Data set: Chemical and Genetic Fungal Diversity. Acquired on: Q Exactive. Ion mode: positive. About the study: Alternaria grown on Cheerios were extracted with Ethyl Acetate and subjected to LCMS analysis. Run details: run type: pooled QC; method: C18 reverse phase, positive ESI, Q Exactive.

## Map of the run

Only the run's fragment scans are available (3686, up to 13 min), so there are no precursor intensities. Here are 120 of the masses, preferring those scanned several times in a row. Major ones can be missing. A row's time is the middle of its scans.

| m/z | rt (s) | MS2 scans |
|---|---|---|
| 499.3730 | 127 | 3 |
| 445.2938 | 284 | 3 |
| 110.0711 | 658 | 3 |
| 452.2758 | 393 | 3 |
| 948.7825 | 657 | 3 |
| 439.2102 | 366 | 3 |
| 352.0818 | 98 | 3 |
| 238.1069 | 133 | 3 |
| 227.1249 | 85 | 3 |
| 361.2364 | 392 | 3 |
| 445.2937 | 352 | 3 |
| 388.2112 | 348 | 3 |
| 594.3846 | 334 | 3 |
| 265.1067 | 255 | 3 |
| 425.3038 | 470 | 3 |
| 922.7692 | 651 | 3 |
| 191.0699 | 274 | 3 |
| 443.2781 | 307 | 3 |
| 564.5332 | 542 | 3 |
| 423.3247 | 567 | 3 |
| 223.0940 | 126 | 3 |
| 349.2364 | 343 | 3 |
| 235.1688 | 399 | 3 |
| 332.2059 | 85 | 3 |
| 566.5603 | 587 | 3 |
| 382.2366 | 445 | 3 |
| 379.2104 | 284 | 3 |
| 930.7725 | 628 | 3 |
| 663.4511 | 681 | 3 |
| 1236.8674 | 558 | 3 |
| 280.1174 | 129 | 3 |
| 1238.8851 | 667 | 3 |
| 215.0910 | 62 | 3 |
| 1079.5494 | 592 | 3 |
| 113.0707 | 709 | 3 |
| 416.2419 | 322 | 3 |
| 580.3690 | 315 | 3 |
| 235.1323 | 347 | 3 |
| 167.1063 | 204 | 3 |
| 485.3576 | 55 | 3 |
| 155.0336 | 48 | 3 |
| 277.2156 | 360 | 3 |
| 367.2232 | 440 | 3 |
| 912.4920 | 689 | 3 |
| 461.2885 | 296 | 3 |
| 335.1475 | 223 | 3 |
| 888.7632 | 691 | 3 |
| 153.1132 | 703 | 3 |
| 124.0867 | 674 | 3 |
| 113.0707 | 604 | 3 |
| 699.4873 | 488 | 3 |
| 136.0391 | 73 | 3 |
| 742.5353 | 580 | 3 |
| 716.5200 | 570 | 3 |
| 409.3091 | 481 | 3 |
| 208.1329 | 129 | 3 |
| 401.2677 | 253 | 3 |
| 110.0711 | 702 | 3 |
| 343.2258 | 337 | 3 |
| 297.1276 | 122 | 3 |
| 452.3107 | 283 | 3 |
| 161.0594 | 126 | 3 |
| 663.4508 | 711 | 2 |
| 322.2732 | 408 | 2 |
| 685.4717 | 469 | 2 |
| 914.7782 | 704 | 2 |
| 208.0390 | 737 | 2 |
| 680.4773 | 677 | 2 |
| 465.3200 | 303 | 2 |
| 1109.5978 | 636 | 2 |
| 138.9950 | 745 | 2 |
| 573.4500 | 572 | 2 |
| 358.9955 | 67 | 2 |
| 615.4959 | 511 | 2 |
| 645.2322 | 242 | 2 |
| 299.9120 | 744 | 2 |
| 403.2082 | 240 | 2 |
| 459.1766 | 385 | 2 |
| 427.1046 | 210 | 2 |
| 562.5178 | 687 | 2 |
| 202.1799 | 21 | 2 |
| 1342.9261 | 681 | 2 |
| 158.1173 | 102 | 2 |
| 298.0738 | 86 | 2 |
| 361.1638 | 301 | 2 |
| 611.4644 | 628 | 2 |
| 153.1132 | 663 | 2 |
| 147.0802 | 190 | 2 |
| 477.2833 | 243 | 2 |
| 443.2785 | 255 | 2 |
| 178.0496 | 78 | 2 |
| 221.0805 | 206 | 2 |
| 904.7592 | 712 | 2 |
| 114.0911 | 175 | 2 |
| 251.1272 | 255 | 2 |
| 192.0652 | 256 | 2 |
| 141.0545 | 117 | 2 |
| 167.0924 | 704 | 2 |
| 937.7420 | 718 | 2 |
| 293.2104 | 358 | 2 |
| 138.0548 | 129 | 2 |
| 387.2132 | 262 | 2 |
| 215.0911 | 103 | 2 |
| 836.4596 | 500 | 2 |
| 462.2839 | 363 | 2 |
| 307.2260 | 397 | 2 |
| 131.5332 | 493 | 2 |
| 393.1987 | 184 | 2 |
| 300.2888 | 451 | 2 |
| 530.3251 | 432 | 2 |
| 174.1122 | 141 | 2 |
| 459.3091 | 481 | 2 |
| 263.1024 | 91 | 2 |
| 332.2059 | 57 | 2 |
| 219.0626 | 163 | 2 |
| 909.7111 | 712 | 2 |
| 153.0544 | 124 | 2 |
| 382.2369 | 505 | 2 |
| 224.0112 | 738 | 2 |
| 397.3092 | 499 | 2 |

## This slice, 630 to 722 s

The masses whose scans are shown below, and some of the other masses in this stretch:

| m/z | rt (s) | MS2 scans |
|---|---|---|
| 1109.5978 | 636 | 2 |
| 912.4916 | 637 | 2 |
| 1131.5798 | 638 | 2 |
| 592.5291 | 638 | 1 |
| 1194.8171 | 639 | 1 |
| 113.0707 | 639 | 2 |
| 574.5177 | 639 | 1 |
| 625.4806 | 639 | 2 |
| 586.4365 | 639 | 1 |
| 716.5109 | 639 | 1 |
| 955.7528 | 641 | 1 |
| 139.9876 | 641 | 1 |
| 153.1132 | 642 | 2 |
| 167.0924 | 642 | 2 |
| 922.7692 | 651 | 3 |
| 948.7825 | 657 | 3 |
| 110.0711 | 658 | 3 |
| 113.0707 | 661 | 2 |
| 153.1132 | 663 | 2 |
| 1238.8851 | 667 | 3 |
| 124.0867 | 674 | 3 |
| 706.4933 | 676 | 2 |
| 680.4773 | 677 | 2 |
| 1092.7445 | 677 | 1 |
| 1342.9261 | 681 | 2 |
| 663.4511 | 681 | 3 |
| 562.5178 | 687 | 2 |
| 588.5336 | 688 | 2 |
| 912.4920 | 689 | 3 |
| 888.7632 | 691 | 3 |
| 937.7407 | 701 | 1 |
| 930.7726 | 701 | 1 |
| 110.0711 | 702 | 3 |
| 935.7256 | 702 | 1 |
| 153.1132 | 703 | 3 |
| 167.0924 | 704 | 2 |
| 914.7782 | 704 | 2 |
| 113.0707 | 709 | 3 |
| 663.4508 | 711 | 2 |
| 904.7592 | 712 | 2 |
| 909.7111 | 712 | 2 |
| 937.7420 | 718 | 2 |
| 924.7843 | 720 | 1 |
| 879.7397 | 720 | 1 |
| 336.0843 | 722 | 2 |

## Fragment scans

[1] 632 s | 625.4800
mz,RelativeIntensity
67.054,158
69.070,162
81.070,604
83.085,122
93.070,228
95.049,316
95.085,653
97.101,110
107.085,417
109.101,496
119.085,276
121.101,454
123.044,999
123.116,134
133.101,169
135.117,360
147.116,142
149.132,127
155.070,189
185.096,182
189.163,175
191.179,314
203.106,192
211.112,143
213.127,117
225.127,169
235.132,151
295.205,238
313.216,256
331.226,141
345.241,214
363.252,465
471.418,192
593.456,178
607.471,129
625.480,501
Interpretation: Ion C40H65O5+, likely [M+H]+ of C40H64O5; structure open. This scan alone may not settle the call. Confidence 0.74.
Peaks: 625.480 C40H65O5+ (precursor); 607.471 C40H63O4+ loss of H2O; 593.456 C39H61O4+ loss of CH4O; 471.418 C32H55O2+; 363.252 C22H35O4+; 345.241 C22H33O3+; 331.226 C21H31O3+; 313.216 C21H29O2+; 295.205 C21H27O+; 235.132 C14H19O3+; 225.127 C16H17O+; 213.127 C15H17O+; 211.112 C15H15O+; 203.106 C13H15O2+; 191.179 C14H23+; 189.163 C14H21+; 185.096 C13H13O+; 155.070 C8H11O3+; 149.132 C11H17+; 147.116 C11H15+; 135.117 C10H15+; 133.101 C10H13+; 123.116 C9H15+; 123.044 C7H7O2+; 121.101 C9H13+; 119.085 C9H11+; 109.101 C8H13+; 107.085 C8H11+; 97.101 C7H13+; 95.085 C7H11+; 95.049 C6H7O+; 93.070 C7H9+; 83.085 C6H11+; 81.070 C6H9+; 69.070 C5H9+; 67.054 C5H7+

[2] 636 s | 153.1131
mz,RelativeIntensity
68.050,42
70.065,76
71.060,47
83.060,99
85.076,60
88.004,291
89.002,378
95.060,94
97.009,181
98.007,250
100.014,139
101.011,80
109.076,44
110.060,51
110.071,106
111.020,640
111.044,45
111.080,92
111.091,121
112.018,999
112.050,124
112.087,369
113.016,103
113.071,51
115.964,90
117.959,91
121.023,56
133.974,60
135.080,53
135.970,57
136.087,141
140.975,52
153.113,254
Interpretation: Composition C7H13N4+; not identified further. Much of the strong signal is not assigned to this ion.

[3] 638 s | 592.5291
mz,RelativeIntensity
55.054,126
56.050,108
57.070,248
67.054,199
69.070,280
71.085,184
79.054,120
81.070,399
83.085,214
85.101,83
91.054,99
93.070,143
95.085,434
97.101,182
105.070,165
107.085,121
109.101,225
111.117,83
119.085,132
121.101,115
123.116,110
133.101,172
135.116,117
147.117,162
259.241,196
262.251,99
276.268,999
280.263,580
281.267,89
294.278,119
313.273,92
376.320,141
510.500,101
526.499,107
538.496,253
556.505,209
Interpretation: Ion formula probably C37H70NO4+. Confidence 0.81.
Peaks: 538.496 C37H64NO+ loss of 3 H2O; 526.499 C36H64NO+; 376.320 C24H42NO2+; 313.273 C19H37O3+; 294.278 C19H36NO+; 280.263 C18H34NO+; 276.268 C19H34N+; 259.241 C19H31+; 147.117 C11H15+; 135.116 C10H15+; 133.101 C10H13+; 123.116 C9H15+; 121.101 C9H13+; 119.085 C9H11+; 111.117 C8H15+; 109.101 C8H13+; 107.085 C8H11+; 105.070 C8H9+; 97.101 C7H13+; 95.085 C7H11+; 93.070 C7H9+; 91.054 C7H7+; 85.101 C6H13+; 83.085 C6H11+; 81.070 C6H9+; 79.054 C6H7+; 71.085 C5H11+; 69.070 C5H9+; 67.054 C5H7+; 57.070 C4H9+; 56.050 C3H6N+; 55.054 C4H7+

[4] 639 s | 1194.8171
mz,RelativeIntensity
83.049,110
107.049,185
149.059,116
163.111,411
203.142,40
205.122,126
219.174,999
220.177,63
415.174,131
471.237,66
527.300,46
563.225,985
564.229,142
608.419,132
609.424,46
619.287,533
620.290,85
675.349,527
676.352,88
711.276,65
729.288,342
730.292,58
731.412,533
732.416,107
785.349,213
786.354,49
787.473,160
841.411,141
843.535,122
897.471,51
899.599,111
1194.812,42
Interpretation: [M+NH4]+ of C73H108O12, probably Antioxidant 1010, CC(C)(C)c1cc(CCC(=O)OCC(COC(=O)CCc2cc(C(C)(C)C)c(O)c(C(C)(C)C)c2)(COC(=O)CCc2cc(C(C)(C)C)c(O)c(C(C)(C)C)c2)COC(=O)CCc2cc(C(C)(C)C)c(O)c(C(C)(C)C)c2)cc(C(C)(C)C)c1O. Confidence 0.84.
Peaks: 1194.812 C73H112NO12+ (precursor); 899.599 C56H83O9+; 841.411 C49H61O12+; 787.473 C48H67O9+; 785.349 C45H53O12+; 731.412 C44H59O9+; 729.288 C41H45O12+; 675.349 C40H51O9+; 471.237 C27H35O7+; 415.174 C23H27O7+; 219.174 C15H23O+ (*Cc1cc(C(C)(C)C)c(O)c(C(C)(C)C)c1); 205.122 C13H17O2+; 203.142 C14H19O+; 163.111 C11H15O+; 149.059 C9H9O2+; 107.049 C7H7O+ hydroxybenzyl; 83.049 C5H7O+
Structure candidates for C73H108O12 [M+NH4]+, most likely first: Antioxidant 1010, CC(C)(C)c1cc(CCC(=O)OCC(COC(=O)CCc2cc(C(C)(C)C)c(O)c(C(C)(C)C)c2)(COC(=O)CCc2cc(C(C)(C)C)c(O)c(C(C)(C)C)c2)COC(=O)CCc2cc(C(C)(C)C)c(O)c(C(C)(C)C)c2)cc(C(C)(C)C)c1O: 84%; none of these: 16%

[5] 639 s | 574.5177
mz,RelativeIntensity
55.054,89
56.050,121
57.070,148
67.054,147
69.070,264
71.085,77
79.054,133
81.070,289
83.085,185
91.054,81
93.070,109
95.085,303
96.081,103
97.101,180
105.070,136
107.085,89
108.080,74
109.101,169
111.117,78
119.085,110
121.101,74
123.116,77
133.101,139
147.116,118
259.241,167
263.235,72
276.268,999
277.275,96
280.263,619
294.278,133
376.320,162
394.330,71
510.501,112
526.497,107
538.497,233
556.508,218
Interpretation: Likely the lipid Cer 37:4;O2 (C37H67NO3, [M+H]+). Confidence 0.79.
Peaks: 556.508 C37H66NO2+ loss of H2O; 538.497 C37H64NO+ loss of 2 H2O; 526.497 C36H64NO+ loss of CH4O2; 510.501 C36H64N+ loss of CH2O2 + H2O; 394.330 C24H44NO3+; 376.320 C24H42NO2+; 294.278 C19H36NO+; 280.263 C18H34NO+; 276.268 C19H34N+; 259.241 C19H31+; 147.116 C11H15+; 133.101 C10H13+; 123.116 C9H15+; 121.101 C9H13+; 119.085 C9H11+; 111.117 C8H15+; 109.101 C8H13+; 108.080 C7H10N+; 107.085 C8H11+; 105.070 C8H9+; 97.101 C7H13+; 96.081 C6H10N+; 95.085 C7H11+; 93.070 C7H9+; 91.054 C7H7+; 83.085 C6H11+; 81.070 C6H9+; 79.054 C6H7+; 71.085 C5H11+; 69.070 C5H9+; 67.054 C5H7+; 57.070 C4H9+; 56.050 C3H6N+; 55.054 C4H7+

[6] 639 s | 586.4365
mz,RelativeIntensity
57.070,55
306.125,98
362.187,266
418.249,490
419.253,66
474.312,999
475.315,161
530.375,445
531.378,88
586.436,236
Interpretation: Ion C36H61NO3P+, likely [M+H]+ of C36H60NO3P; structure open. Confidence 0.83. Class: Benzene and substituted derivatives.
Peaks: 586.436 C36H61NO3P+ (precursor); 530.375 C32H53NO3P+ loss of C4H8; 474.312 C28H45NO3P+; 418.249 C24H37NO3P+; 362.187 C20H29NO3P+; 306.125 C16H21NO3P+; 57.070 C4H9+
Structure candidates for C36H60NO3P [M+H]+, most likely first: CCCCN(CCCC)P(=O)(Oc1ccc(C(C)(C)C)cc1C(C)(C)C)Oc1ccc(C(C)(C)C)cc1C(C)(C)C (in silico): 11%; CC(C)(C)c1cc(C(C)(C)C)c(OP(N)(=O)Oc2c(C(C)(C)C)cc(C(C)(C)C)cc2C(C)(C)C)c(C(C)(C)C)c1 (in silico): 3%; none of these: 86%

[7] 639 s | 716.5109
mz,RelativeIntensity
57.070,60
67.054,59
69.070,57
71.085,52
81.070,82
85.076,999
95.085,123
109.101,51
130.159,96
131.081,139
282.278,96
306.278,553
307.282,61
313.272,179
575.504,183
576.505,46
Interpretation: Small ions: 131.081 C5H11N2O2+, 130.159 C8H20N+, 109.101 C8H13+, 95.085 C7H11+, 85.076 C4H9N2+, 81.070 C6H9+, 71.085 C5H11+, 69.070 C5H9+, 67.054 C5H7+, 57.070 C4H9+. No formula scored well. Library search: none.

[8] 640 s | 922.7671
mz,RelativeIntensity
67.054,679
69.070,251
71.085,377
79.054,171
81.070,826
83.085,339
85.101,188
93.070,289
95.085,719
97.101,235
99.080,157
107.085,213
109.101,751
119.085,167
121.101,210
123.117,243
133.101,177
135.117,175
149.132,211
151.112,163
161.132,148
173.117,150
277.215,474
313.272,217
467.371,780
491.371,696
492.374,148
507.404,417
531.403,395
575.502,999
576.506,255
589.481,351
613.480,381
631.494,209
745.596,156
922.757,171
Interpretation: Ion formula probably C55H104NO9+.
Peaks: 589.481 C37H65O5+; 575.502 C37H67O4+; 507.404 C31H55O5+; 491.371 C30H51O5+; 467.371 C28H51O5+; 313.272 C19H37O3+; 277.215 C18H29O2+; 173.117 C9H17O3+; 161.132 C12H17+; 151.112 C10H15O+; 149.132 C11H17+; 135.117 C10H15+; 133.101 C10H13+; 123.117 C9H15+; 121.101 C9H13+; 119.085 C9H11+; 109.101 C8H13+; 107.085 C8H11+; 99.080 C6H11O+; 97.101 C7H13+; 95.085 C7H11+; 93.070 C7H9+; 85.101 C6H13+; 83.085 C6H11+; 81.070 C6H9+; 79.054 C6H7+; 71.085 C5H11+; 69.070 C5H9+; 67.054 C5H7+

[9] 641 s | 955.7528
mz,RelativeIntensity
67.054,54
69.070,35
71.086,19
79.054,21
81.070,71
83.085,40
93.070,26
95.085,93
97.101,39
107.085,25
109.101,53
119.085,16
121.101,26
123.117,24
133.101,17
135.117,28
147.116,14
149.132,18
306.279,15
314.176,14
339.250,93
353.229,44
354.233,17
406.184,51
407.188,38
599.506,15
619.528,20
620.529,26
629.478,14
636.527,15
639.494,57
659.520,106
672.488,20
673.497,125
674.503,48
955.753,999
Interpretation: Ion formula probably C57H104NaO9+. Confidence 0.55.
Peaks: 955.753 C57H104NaO9+ (precursor); 659.520 C39H72NaO6+; 639.494 C39H68NaO5+; 629.478 C39H65O6+; 353.229 C18H34NaO5+; 339.250 C18H36NaO4+; 149.132 C11H17+; 147.116 C11H15+; 135.117 C10H15+; 133.101 C10H13+; 123.117 C9H15+; 121.101 C9H13+; 119.085 C9H11+; 109.101 C8H13+; 107.085 C8H11+; 97.101 C7H13+; 95.085 C7H11+; 93.070 C7H9+; 83.085 C6H11+; 81.070 C6H9+; 79.054 C6H7+; 71.086 C5H11+; 69.070 C5H9+; 67.054 C5H7+

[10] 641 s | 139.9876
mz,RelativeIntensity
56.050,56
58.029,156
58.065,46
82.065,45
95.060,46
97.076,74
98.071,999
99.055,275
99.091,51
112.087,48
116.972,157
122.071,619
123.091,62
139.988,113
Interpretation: No formula scored well. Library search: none.

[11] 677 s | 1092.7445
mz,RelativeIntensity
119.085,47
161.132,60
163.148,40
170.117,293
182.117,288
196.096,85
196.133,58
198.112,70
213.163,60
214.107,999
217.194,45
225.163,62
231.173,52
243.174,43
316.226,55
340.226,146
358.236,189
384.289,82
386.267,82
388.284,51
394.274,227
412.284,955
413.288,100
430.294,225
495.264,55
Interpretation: Small ions: 170.117 C9H16NO2+, 161.132 C12H17+. No formula scored well. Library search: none.

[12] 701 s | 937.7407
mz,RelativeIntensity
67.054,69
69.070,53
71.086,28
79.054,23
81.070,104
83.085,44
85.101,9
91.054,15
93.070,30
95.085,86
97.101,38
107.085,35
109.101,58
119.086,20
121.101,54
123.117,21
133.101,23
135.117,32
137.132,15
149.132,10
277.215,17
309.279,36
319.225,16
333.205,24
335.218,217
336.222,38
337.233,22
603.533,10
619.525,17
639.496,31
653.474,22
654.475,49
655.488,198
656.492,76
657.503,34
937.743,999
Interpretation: Ion formula probably C57H102NaO8+.
Peaks: 937.743 C57H102NaO8+ (precursor); 657.503 C39H70NaO6+; 655.488 C39H68NaO6+; 653.474 C39H66NaO6+; 619.525 C37H72NaO5+; 335.218 C18H32NaO4+; 333.205 C20H29O4+; 319.225 C20H31O3+; 309.279 C20H37O2+; 277.215 C18H29O2+; 149.132 C11H17+; 137.132 C10H17+; 135.117 C10H15+; 133.101 C10H13+; 123.117 C9H15+; 121.101 C9H13+; 119.086 C9H11+; 109.101 C8H13+; 107.085 C8H11+; 97.101 C7H13+; 95.085 C7H11+; 93.070 C7H9+; 91.054 C7H7+; 85.101 C6H13+; 83.085 C6H11+; 81.070 C6H9+; 79.054 C6H7+; 71.086 C5H11+; 69.070 C5H9+; 67.054 C5H7+

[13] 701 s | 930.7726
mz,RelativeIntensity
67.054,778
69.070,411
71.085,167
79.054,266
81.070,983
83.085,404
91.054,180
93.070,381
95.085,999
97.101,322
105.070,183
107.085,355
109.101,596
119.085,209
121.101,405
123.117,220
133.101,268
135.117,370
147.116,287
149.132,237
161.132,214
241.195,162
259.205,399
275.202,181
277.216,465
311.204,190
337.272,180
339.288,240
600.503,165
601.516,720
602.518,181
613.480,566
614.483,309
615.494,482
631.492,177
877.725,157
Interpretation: Ion C57H104NO8+, likely [M+NH4]+ of C57H100O8; structure open. Confidence 0.87.
Peaks: 877.725 C57H97O6+ loss of 2 H2O + NH3; 631.492 C39H67O6+; 613.480 C39H65O5+; 601.516 C39H69O4+; 339.288 C21H39O3+; 337.272 C21H37O3+; 277.216 C18H29O2+; 259.205 C18H27O+; 241.195 C18H25+; 161.132 C12H17+; 149.132 C11H17+; 147.116 C11H15+; 135.117 C10H15+; 133.101 C10H13+; 123.117 C9H15+; 121.101 C9H13+; 119.085 C9H11+; 109.101 C8H13+; 107.085 C8H11+; 105.070 C8H9+; 97.101 C7H13+; 95.085 C7H11+; 93.070 C7H9+; 91.054 C7H7+; 83.085 C6H11+; 81.070 C6H9+; 79.054 C6H7+; 71.085 C5H11+; 69.070 C5H9+; 67.054 C5H7+

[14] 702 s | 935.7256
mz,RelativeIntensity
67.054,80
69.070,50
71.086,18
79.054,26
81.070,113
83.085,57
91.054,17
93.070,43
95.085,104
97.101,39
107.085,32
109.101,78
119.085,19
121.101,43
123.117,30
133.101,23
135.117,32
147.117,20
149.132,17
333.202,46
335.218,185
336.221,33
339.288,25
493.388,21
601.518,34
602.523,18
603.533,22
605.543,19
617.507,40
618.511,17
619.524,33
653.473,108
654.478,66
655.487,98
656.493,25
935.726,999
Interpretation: Appears at about the same time as scan 13, and together they fit one molecule, C57H100O8, as [M+NH4]+ there and [M+Na]+ here. The ion is then C57H100NaO8+.
Peaks: 935.726 C57H100NaO8+ (precursor); 653.473 C39H66NaO6+; 619.524 C37H72NaO5+; 601.518 C39H69O4+; 493.388 C30H53O5+; 339.288 C21H39O3+; 335.218 C18H32NaO4+; 333.202 C18H30NaO4+; 149.132 C11H17+; 147.117 C11H15+; 135.117 C10H15+; 133.101 C10H13+; 123.117 C9H15+; 121.101 C9H13+; 119.085 C9H11+; 109.101 C8H13+; 107.085 C8H11+; 97.101 C7H13+; 95.085 C7H11+; 93.070 C7H9+; 91.054 C7H7+; 83.085 C6H11+; 81.070 C6H9+; 79.054 C6H7+; 71.086 C5H11+; 69.070 C5H9+; 67.054 C5H7+

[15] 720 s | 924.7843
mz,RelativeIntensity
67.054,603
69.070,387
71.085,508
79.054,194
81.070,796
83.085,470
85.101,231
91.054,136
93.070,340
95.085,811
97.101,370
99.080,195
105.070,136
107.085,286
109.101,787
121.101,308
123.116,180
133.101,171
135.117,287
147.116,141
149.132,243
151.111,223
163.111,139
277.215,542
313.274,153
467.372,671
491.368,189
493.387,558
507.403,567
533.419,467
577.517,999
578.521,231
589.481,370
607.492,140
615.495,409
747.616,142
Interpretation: Ion formula probably C55H106NO9+. Another ion of the same compound would help confirm this. Confidence 0.84.
Peaks: 607.492 C37H67O6+; 577.517 C37H69O4+; 507.403 C31H55O5+; 493.387 C30H53O5+; 491.368 C37H47+; 467.372 C28H51O5+; 277.215 C18H29O2+; 163.111 C11H15O+; 151.111 C10H15O+; 149.132 C11H17+; 147.116 C11H15+; 135.117 C10H15+; 133.101 C10H13+; 123.116 C9H15+; 121.101 C9H13+; 109.101 C8H13+; 107.085 C8H11+; 105.070 C8H9+; 99.080 C6H11O+; 97.101 C7H13+; 95.085 C7H11+; 93.070 C7H9+; 91.054 C7H7+; 85.101 C6H13+; 83.085 C6H11+; 81.070 C6H9+; 79.054 C6H7+; 71.085 C5H11+; 69.070 C5H9+; 67.054 C5H7+

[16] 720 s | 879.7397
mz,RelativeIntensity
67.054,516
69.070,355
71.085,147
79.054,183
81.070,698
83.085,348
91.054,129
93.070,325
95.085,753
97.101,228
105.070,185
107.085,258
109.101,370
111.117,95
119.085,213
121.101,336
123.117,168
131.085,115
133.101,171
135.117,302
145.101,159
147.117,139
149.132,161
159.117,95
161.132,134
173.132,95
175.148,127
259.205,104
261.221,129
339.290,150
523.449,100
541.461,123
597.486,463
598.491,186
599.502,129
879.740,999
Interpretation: Ion C55H100NaO6+, likely [M+Na]+ of C55H100O6; structure open. Confidence 0.88. Class: Glycerolipids.
Peaks: 879.740 C55H100NaO6+ (precursor); 599.502 C39H67O4+; 541.461 C36H61O3+; 339.290 C21H39O3+; 261.221 C18H29O+; 259.205 C18H27O+; 175.148 C13H19+; 173.132 C13H17+; 161.132 C12H17+; 159.117 C12H15+; 149.132 C11H17+; 147.117 C11H15+; 145.101 C11H13+; 135.117 C10H15+; 133.101 C10H13+; 131.085 C10H11+; 123.117 C9H15+; 121.101 C9H13+; 119.085 C9H11+; 111.117 C8H15+; 109.101 C8H13+; 107.085 C8H11+; 105.070 C8H9+; 97.101 C7H13+; 95.085 C7H11+; 93.070 C7H9+; 91.054 C7H7+; 83.085 C6H11+; 81.070 C6H9+; 79.054 C6H7+; 71.085 C5H11+; 69.070 C5H9+; 67.054 C5H7+

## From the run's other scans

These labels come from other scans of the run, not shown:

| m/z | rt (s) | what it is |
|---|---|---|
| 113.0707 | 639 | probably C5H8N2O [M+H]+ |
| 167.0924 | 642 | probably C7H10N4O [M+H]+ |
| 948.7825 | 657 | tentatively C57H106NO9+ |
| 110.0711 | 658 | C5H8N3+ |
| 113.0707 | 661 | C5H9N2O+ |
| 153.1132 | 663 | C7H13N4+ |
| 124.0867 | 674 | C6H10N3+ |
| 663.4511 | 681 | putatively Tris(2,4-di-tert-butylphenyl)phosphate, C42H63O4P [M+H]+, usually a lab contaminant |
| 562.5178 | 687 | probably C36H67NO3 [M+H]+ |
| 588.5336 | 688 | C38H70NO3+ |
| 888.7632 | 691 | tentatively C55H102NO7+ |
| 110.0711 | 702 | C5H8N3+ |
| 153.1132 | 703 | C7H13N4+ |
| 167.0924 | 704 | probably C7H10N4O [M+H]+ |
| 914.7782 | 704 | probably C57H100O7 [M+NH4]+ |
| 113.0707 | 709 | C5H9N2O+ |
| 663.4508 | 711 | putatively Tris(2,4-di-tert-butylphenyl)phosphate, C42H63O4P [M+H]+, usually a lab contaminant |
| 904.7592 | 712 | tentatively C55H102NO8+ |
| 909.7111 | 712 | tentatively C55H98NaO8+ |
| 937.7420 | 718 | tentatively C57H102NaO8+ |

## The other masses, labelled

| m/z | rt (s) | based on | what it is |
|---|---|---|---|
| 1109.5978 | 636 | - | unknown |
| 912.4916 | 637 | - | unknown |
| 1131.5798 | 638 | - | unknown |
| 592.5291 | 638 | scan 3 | tentatively C37H70NO4+ |
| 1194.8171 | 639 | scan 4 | likely Antioxidant 1010, C73H108O12 [M+NH4]+, usually a lab contaminant |
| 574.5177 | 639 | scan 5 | likely Cer 37:4;O2, C37H67NO3 [M+H]+ |
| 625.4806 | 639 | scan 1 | probably C40H64O5 [M+H]+ |
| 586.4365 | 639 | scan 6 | probably C36H60NO3P [M+H]+ |
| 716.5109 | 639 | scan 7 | unknown |
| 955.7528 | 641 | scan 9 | tentatively C57H104NaO9+ |
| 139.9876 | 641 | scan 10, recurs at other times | unknown (perhaps background, or a peak's tail) |
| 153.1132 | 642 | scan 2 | probably C7H13N4+ (the spectrum may be mixed) |
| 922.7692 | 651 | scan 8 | tentatively C55H104NO9+ |
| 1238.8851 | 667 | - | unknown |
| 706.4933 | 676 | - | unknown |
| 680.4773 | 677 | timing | probably [M+NH4]+ of the molecule that gives 663.4511 (putatively Tris(2,4-di-tert-butylphenyl)phosphate), usually a lab contaminant |
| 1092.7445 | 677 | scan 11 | unknown |
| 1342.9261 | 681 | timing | probably [2M+NH4]+ of the molecule that gives 663.4511 (putatively Tris(2,4-di-tert-butylphenyl)phosphate), usually a lab contaminant |
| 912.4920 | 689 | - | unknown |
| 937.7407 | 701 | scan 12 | tentatively C57H102NaO8+ |
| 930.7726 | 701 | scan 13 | probably C57H100O8 [M+NH4]+ |
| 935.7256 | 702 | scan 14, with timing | probably [M+Na]+ of the molecule that gives 930.7726 (C57H100O8) |
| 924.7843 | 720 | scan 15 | tentatively C55H106NO9+ |
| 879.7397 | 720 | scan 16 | probably C55H100O6 [M+Na]+ |
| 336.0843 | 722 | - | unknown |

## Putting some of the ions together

- At 681 s, 3 masses probably come from one molecule, putatively Tris(2,4-di-tert-butylphenyl)phosphate (C42H63O4P), usually a lab contaminant: 663.4511 [M+H]+, 680.4773 [M+NH4]+ and 1342.9261 [2M+NH4]+.
- At 701 s, 2 masses probably come from one molecule, C57H100O8: 930.7726 [M+NH4]+ and 935.7256 [M+Na]+.